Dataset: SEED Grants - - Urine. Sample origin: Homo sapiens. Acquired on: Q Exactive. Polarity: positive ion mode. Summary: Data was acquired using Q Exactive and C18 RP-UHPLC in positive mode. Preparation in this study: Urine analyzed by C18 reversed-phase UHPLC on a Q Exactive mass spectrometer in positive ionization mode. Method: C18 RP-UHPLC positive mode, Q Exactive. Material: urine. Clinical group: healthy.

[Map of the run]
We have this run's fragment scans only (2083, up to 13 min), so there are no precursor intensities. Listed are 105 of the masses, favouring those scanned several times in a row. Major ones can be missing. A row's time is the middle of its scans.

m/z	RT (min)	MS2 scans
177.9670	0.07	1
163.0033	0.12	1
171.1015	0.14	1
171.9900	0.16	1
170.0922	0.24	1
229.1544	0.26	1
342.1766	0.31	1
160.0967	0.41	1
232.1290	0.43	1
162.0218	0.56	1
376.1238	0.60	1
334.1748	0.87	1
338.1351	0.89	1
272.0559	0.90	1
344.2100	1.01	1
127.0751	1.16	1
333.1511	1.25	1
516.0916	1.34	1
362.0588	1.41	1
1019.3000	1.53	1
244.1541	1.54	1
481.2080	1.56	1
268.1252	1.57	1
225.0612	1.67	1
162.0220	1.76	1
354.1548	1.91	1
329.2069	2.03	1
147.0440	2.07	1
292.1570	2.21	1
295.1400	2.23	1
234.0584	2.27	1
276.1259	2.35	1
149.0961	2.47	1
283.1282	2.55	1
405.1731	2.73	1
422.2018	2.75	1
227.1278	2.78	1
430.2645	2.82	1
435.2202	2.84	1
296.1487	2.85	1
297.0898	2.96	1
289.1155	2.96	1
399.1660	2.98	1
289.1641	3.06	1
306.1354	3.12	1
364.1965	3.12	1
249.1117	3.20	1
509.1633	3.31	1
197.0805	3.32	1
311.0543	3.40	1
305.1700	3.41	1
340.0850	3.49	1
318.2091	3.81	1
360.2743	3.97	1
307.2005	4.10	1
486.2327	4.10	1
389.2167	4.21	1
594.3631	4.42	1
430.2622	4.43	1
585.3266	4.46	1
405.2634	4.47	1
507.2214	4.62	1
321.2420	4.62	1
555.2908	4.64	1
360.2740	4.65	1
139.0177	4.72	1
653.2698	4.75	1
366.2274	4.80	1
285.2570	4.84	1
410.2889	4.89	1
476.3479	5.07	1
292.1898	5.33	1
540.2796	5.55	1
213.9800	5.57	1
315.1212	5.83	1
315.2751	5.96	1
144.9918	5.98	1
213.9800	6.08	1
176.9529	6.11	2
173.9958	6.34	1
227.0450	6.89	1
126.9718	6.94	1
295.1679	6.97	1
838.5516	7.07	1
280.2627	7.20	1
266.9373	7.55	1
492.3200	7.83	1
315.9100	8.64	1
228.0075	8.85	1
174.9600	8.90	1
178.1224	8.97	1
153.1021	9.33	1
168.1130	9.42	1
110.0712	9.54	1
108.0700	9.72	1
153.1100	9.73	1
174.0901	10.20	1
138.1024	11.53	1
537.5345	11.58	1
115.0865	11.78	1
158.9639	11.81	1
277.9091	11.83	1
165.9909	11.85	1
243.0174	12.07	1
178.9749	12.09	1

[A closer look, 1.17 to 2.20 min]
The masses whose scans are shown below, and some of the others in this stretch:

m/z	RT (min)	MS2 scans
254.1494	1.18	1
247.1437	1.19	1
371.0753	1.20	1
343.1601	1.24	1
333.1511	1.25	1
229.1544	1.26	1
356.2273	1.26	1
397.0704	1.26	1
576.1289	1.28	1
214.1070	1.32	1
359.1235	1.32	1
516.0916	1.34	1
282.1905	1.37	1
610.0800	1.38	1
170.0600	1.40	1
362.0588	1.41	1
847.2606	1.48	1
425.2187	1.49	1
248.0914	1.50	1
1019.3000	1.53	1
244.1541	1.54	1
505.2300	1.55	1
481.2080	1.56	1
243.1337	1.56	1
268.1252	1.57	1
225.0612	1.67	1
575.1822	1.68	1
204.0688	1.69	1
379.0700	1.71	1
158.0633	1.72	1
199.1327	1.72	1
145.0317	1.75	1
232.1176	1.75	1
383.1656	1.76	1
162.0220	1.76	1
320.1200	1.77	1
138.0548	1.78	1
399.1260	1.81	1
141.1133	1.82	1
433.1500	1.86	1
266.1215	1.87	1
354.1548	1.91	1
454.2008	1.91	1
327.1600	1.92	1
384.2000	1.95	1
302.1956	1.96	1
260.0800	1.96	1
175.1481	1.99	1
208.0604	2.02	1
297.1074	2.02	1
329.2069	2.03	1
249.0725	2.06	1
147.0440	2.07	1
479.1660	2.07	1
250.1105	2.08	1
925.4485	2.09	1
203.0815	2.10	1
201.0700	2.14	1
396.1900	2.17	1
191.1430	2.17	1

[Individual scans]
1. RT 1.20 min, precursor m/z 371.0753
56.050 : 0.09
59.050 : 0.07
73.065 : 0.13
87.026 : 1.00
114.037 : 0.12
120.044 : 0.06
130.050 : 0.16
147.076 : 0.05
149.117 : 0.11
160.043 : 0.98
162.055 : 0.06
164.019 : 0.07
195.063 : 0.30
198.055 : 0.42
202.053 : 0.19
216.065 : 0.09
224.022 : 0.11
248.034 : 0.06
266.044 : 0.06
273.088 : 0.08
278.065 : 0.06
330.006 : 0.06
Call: By mass alone: 149.117 C7H17O3+, 147.076 C5H11N2O3+, 130.050 C5H8NO3+, 73.065 C4H9O+, 59.050 C3H7O+, 56.050 C3H6N+.

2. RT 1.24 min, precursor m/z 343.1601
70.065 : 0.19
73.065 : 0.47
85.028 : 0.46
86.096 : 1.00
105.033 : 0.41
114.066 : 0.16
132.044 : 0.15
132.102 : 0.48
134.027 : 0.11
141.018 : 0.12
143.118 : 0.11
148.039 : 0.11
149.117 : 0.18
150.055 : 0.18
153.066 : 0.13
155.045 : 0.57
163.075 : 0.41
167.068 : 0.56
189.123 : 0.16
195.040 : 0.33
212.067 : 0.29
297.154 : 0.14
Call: Mass differences fit CH2O2 to 297.154. By mass alone: 155.045 C6H7N2O3+, 153.066 C7H9N2O2+, 149.117 C7H17O3+, 143.118 C7H15N2O+, 132.102 C6H14NO2+, 114.066 C4H8N3O+, 86.096 C5H12N+, 85.028 C4H5O2+, 73.065 C4H9O+, 70.065 C4H8N+. Possible markers: 86.096 (leucine or isoleucine immonium), 70.065 (proline immonium).

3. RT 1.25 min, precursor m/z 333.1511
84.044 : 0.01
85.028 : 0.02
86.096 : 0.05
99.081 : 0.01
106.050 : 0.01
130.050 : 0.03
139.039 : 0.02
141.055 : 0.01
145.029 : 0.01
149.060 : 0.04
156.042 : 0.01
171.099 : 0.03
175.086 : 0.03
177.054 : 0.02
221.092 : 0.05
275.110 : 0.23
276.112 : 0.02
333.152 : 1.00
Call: Mass differences fit C6H10O5 to 171.099. By mass alone: 141.055 C7H9O3+, 139.039 C7H7O3+, 130.050 C5H8NO3+, 106.050 C3H8NO3+, 86.096 C5H12N+, 85.028 C4H5O2+. Possible markers: 86.096 (leucine or isoleucine immonium).

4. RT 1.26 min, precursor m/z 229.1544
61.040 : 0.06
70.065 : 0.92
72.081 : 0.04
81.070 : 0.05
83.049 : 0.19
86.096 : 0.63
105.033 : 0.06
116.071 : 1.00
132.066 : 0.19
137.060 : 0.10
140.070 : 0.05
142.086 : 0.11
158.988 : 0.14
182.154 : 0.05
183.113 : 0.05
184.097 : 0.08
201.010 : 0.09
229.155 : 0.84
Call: [M+H]+ of C11H20N2O3; a weak lead is H-Ile-Pro-OH, CCC(C)C(N)C(=O)N1CCCC1C(=O)O or something close to it.
Assigned peaks: 229.155 precursor | 184.097 C9H14NO3+ (loss of C2H7N) | 183.113 C9H15N2O2+ (loss of C2H6O) | 142.086 C7H12NO2+ (loss of C4H9NO) | 140.070 C7H10NO2+ (loss of C4H11NO) | 137.060 C8H9O2+ | 132.066 C5H10NO3+ (loss of C6H11N) | 116.071 C5H10NO2+ (loss of C6H11NO) | 105.033 C7H5O+ | 86.096 C5H12N+ (loss of C6H9NO3) | 83.049 C5H7O+ (loss of C6H14N2O2) | 81.070 C6H9+ (loss of C5H12N2O3) | 72.081 C4H10N+ (loss of C7H11NO3) | 70.065 C4H8N+ (loss of C7H13NO3)

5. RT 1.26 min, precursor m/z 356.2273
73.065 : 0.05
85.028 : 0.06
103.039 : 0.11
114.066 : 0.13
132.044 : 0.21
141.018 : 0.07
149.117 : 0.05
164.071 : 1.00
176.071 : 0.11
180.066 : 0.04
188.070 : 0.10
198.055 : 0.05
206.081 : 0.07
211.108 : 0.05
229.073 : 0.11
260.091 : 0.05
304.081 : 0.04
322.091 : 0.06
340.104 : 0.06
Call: Formula candidates: C15H34NO8+ 0.37. By mass alone: 149.117 C7H17O3+, 141.018 C6H5O4+, 114.066 C4H8N3O+, 103.039 C4H7O3+, 85.028 C4H5O2+.

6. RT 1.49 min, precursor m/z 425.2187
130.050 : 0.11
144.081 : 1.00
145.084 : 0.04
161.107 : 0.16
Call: Formula candidates: C23H29N4O4+ 0.21. By mass alone: 161.107 C10H13N2+, 144.081 C10H10N+, 130.050 C5H8NO3+.

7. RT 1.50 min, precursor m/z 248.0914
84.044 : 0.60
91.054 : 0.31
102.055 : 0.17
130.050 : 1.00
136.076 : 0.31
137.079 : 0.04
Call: [M+H-H2O]+ of C13H15NO5; a weak lead is N-Phenylacetylglutamic acid, O=C(O)CCC(NC(=O)Cc1ccccc1)C(=O)O or something close to it.
Ranked candidates for C13H15NO5 [M+H-H2O]+: N-Phenylacetylglutamic acid, O=C(O)CCC(NC(=O)Cc1ccccc1)C(=O)O (0.45) | other (0.55)
Assigned peaks: 136.076 C8H10NO+ (loss of C5H4O3) | 130.050 C5H8NO3+ (loss of C8H6O) | 102.055 C4H8NO2+ (loss of C9H6O2) | 91.054 C7H7+ (loss of C6H7NO4) | 84.044 C4H6NO+ (loss of C9H8O3)

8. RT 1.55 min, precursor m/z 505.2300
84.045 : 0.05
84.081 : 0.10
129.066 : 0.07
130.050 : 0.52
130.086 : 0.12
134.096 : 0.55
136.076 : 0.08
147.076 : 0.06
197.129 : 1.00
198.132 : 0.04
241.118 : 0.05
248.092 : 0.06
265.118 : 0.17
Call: By mass alone: 147.076 C5H11N2O3+, 136.076 C8H10NO+, 134.096 C9H12N+, 130.086 C6H12NO2+, 130.050 C5H8NO3+, 129.066 C5H9N2O2+, 84.081 C5H10N+, 84.045 C4H6NO+.

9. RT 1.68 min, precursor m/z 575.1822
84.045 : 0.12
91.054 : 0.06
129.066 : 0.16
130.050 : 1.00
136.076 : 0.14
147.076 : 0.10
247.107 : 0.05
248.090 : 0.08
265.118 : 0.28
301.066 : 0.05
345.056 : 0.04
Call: Formula candidates: C22H31N4O14+ 0.32. By mass alone: 147.076 C5H11N2O3+, 136.076 C8H10NO+, 130.050 C5H8NO3+, 129.066 C5H9N2O2+, 91.054 C7H7+, 84.045 C4H6NO+.

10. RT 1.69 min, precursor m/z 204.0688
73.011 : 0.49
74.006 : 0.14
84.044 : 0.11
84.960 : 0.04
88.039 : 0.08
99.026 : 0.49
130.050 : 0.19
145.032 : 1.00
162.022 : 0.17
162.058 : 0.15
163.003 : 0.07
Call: Tentatively N-acetyl-S-allylcysteine, C=CCSCC(NC(C)=O)C(=O)O (C8H13NO3S, [M+H]+).
Ranked candidates for C8H13NO3S [M+H]+: N-acetyl-S-allylcysteine, C=CCSCC(NC(C)=O)C(=O)O (0.53) | other (0.47)
Assigned peaks: 162.058 C6H12NO2S+ (loss of C2H2O) | 162.022 C5H8NO3S+ (loss of C3H6) | 145.032 C6H9O2S+ (loss of C2H5NO) | 130.050 C5H8NO3+ (loss of C3H6S) | 99.026 C5H7S+ (loss of C3H7NO3) | 88.039 C3H6NO2+ (loss of C5H8OS) | 84.044 C4H6NO+ (loss of C4H8O2S) | 74.006 C2H4NS+ (loss of C6H10O3) | 73.011 C3H5S+ (loss of C5H9NO3)

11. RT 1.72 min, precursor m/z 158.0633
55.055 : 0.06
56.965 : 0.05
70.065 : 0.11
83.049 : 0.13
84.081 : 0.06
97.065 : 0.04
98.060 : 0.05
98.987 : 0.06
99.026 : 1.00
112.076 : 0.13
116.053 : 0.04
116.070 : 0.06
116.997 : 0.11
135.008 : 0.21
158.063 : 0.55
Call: Formula candidates: C7H12NOS+ 0.68. Under C7H12NOS+: fragments: 116.053 C5H10NS+, 112.076 C6H10NO+, 99.026 C5H7S+, 98.060 C5H8NO+, 97.065 C6H9O+, 84.081 C5H10N+, 83.049 C5H7O+, 70.065 C4H8N+, 55.055 C4H7+.

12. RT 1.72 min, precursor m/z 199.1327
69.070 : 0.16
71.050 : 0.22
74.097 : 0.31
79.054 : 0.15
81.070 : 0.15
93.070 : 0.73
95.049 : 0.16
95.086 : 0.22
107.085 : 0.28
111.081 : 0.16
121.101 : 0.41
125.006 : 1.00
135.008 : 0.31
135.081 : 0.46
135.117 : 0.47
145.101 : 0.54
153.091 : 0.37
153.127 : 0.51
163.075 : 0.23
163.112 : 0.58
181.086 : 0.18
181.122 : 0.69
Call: C11H19O3+; most likely C11H18O3 as [M+H]+. No structure assigned.
Assigned peaks: 181.122 C11H17O2+ (loss of H2O) | 163.112 C11H15O+ (loss of 2 H2O) | 153.127 C10H17O+ (loss of CH2O2) | 153.091 C9H13O2+ (loss of C2H6O) | 145.101 C11H13+ (loss of 3 H2O) | 135.117 C10H15+ (loss of CH2O2 + H2O) | 135.081 C9H11O+ | 121.101 C9H13+ (loss of C2H6O3) | 111.081 C7H11O+ (loss of C4H8O2) | 107.085 C8H11+ (loss of C3H8O3) | 95.086 C7H11+ (loss of C4H8O3) | 95.049 C6H7O+ (loss of C5H12O2) | 93.070 C7H9+ (loss of C4H10O3) | 81.070 C6H9+ (loss of C5H10O3) | 79.054 C6H7+ (loss of C5H12O3) | 71.050 C4H7O+ (loss of C7H12O2) | 69.070 C5H9+ (loss of C6H10O3)

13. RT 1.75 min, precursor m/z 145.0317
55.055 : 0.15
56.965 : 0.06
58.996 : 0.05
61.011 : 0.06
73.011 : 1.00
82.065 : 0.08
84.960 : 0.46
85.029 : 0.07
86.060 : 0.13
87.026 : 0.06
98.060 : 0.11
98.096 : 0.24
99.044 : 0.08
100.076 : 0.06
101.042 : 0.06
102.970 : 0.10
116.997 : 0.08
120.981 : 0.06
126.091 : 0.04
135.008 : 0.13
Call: The ion is C6H9O2S+. May be an in-source fragment.

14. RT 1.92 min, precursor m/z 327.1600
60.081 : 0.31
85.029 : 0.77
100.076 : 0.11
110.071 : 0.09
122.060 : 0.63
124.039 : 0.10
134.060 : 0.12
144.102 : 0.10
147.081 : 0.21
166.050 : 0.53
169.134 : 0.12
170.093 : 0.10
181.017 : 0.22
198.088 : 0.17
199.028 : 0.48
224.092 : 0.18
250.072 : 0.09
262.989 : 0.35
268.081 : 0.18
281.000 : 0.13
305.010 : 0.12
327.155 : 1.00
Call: By mass alone: 169.134 C9H17N2O+, 144.102 C7H14NO2+, 124.039 C6H6NO2+, 122.060 C7H8NO+, 110.071 C5H8N3+, 100.076 C5H10NO+, 85.029 C4H5O2+, 60.081 C3H10N+. Possible markers: 85.029 (the acylcarnitine marker).

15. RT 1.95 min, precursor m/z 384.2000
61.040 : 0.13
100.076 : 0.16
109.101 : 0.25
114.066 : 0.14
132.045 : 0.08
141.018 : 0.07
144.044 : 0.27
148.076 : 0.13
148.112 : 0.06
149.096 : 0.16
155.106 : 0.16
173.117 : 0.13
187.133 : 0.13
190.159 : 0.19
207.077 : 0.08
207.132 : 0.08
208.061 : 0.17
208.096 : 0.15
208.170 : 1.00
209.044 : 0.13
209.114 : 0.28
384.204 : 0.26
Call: By mass alone: 173.117 C9H17O3+, 155.106 C9H15O2+, 149.096 C10H13O+, 148.112 C10H14N+, 141.018 C6H5O4+, 114.066 C4H8N3O+, 109.101 C8H13+, 100.076 C5H10NO+.

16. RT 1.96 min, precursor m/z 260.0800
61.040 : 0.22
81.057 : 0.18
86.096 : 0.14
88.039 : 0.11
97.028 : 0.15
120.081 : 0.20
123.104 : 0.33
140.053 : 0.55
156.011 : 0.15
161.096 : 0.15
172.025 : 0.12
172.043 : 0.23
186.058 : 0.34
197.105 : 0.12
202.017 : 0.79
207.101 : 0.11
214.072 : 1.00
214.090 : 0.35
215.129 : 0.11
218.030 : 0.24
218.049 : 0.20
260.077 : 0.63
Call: By mass alone: 120.081 C8H10N+, 97.028 C5H5O2+, 88.039 C3H6NO2+, 86.096 C5H12N+. Possible markers: 120.081 (phenylalanine immonium).

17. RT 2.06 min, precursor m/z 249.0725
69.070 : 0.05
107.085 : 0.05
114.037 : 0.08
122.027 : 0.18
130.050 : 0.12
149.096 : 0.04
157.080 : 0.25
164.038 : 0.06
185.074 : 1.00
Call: C9H17N2O2S2+; most likely C9H16N2O2S2 as [M+H]+. No structure assigned.
Assigned peaks: 185.074 C8H13N2OS+ (loss of CH4OS) | 157.080 C7H13N2S+ (loss of C2H4O2S) | 122.027 C3H8NO2S+ (loss of C6H9NS) | 114.037 C5H8NS+ (loss of C4H9NO2S) | 107.085 C8H11+ (loss of CH6N2O2S2) | 69.070 C5H9+ (loss of C4H8N2O2S2)

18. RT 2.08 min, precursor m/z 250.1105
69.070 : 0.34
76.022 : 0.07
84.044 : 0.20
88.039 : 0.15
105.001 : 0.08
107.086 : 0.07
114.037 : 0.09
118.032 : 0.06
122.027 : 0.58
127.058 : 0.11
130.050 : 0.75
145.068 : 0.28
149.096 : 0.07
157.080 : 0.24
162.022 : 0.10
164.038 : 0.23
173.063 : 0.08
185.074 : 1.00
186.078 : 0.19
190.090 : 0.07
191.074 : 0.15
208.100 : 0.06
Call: C10H20NO4S+; most likely C10H19NO4S as [M+H]+. No structure assigned. Class: Carboxylic acids and derivatives.
Assigned peaks: 208.100 C8H18NO3S+ (loss of C2H2O) | 191.074 C8H15O3S+ (loss of C2H5NO) | 190.090 C8H16NO2S+ (loss of C2H4O2) | 173.063 C8H13O2S+ (loss of C2H7NO2) | 164.038 C5H10NO3S+ (loss of C5H10O) | 162.022 C5H8NO3S+ (loss of C5H12O) | 149.096 C10H13O+ | 145.068 C7H13OS+ (loss of C3H7NO3) | 130.050 C5H8NO3+ (loss of C5H12OS) | 127.058 C7H11S+ (loss of C3H9NO4) | 122.027 C3H8NO2S+ (loss of C7H12O2) | 118.032 C4H8NOS+ (loss of C6H12O3) | 114.037 C5H8NS+ (loss of C5H12O4) | 107.086 C8H11+ | 105.001 C3H5O2S+ (loss of C7H15NO2) | 88.039 C3H6NO2+ (loss of C7H14O2S) | 84.044 C4H6NO+ (loss of C6H14O3S) | 76.022 C2H6NS+ (loss of C8H14O4) | 69.070 C5H9+ (loss of C5H11NO4S)

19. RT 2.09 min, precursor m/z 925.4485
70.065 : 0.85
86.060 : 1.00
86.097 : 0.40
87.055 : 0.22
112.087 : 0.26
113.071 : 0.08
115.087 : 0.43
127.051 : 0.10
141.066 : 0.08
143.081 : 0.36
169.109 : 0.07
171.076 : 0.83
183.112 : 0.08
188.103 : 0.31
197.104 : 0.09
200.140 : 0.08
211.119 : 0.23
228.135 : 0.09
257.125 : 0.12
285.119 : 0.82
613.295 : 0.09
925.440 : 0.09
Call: By mass alone: 171.076 C7H11N2O3+, 143.081 C6H11N2O2+, 141.066 C6H9N2O2+, 115.087 C5H11N2O+, 113.071 C5H9N2O+, 112.087 C5H10N3+, 87.055 C3H7N2O+, 86.097 C5H12N+, 86.060 C4H8NO+, 70.065 C4H8N+. Possible markers: 86.097 (leucine or isoleucine immonium), 70.065 (proline immonium).

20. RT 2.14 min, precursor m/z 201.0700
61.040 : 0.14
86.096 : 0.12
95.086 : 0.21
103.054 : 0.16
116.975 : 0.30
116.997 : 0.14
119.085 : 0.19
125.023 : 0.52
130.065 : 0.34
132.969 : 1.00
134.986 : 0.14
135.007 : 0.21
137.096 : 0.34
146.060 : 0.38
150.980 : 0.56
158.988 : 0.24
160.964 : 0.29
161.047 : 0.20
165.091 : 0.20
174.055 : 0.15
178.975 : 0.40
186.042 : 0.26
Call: By mass alone: 165.091 C10H13O2+, 95.086 C7H11+, 86.096 C5H12N+.

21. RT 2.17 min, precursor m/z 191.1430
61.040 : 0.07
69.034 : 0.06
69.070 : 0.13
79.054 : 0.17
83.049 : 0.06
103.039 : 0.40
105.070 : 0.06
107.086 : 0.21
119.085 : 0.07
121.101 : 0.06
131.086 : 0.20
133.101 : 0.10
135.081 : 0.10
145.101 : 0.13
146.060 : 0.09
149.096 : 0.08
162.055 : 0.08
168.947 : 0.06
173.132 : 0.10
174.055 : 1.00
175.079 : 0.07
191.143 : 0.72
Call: Tentative composition C13H19O+.

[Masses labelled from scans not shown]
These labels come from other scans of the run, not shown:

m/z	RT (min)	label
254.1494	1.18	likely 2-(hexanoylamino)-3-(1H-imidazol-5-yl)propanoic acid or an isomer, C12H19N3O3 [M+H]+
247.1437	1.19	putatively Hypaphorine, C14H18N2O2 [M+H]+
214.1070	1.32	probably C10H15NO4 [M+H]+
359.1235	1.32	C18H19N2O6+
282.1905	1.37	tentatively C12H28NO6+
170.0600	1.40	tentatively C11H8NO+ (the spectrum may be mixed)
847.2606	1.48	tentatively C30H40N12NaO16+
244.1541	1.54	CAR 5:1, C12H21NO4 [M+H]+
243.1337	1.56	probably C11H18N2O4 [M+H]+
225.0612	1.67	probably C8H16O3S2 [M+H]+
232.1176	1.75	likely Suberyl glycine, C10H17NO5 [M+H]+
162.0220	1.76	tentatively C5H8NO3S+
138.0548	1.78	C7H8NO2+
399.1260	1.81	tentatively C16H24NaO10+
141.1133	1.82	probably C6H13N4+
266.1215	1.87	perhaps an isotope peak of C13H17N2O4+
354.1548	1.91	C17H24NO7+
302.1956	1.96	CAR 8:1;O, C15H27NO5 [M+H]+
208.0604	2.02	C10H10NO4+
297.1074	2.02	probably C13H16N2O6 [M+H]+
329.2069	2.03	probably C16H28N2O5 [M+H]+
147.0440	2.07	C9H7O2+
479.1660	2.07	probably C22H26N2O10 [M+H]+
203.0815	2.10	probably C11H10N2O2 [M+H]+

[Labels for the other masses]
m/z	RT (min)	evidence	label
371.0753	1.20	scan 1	not assigned
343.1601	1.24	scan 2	not assigned
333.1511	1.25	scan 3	not assigned
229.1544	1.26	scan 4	tentatively H-Ile-Pro-OH or an isomer, C11H20N2O3 [M+H]+
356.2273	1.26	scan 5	not assigned
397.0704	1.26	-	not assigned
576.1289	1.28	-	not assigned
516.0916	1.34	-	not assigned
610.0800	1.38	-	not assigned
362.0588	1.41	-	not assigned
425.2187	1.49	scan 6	not assigned
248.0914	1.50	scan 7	tentatively N-Phenylacetylglutamic acid or an isomer, C13H15NO5 [M+H-H2O]+
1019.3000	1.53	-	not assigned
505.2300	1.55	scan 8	not assigned
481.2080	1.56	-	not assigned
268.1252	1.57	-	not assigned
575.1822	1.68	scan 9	not assigned
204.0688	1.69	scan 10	tentatively N-acetyl-S-allylcysteine, C8H13NO3S [M+H]+
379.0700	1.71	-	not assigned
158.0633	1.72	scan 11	not assigned
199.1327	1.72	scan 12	probably C11H18O3 [M+H]+
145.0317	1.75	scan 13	probably C6H9O2S+
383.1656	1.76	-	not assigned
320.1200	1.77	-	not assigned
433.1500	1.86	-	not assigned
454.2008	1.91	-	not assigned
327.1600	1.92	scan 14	not assigned
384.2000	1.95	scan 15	not assigned
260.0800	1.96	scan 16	not assigned
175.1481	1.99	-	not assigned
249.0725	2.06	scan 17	probably C9H16N2O2S2 [M+H]+
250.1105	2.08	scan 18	probably C10H19NO4S [M+H]+
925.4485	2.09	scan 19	not assigned
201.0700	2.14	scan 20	not assigned
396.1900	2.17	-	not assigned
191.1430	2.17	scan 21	tentatively C13H19O+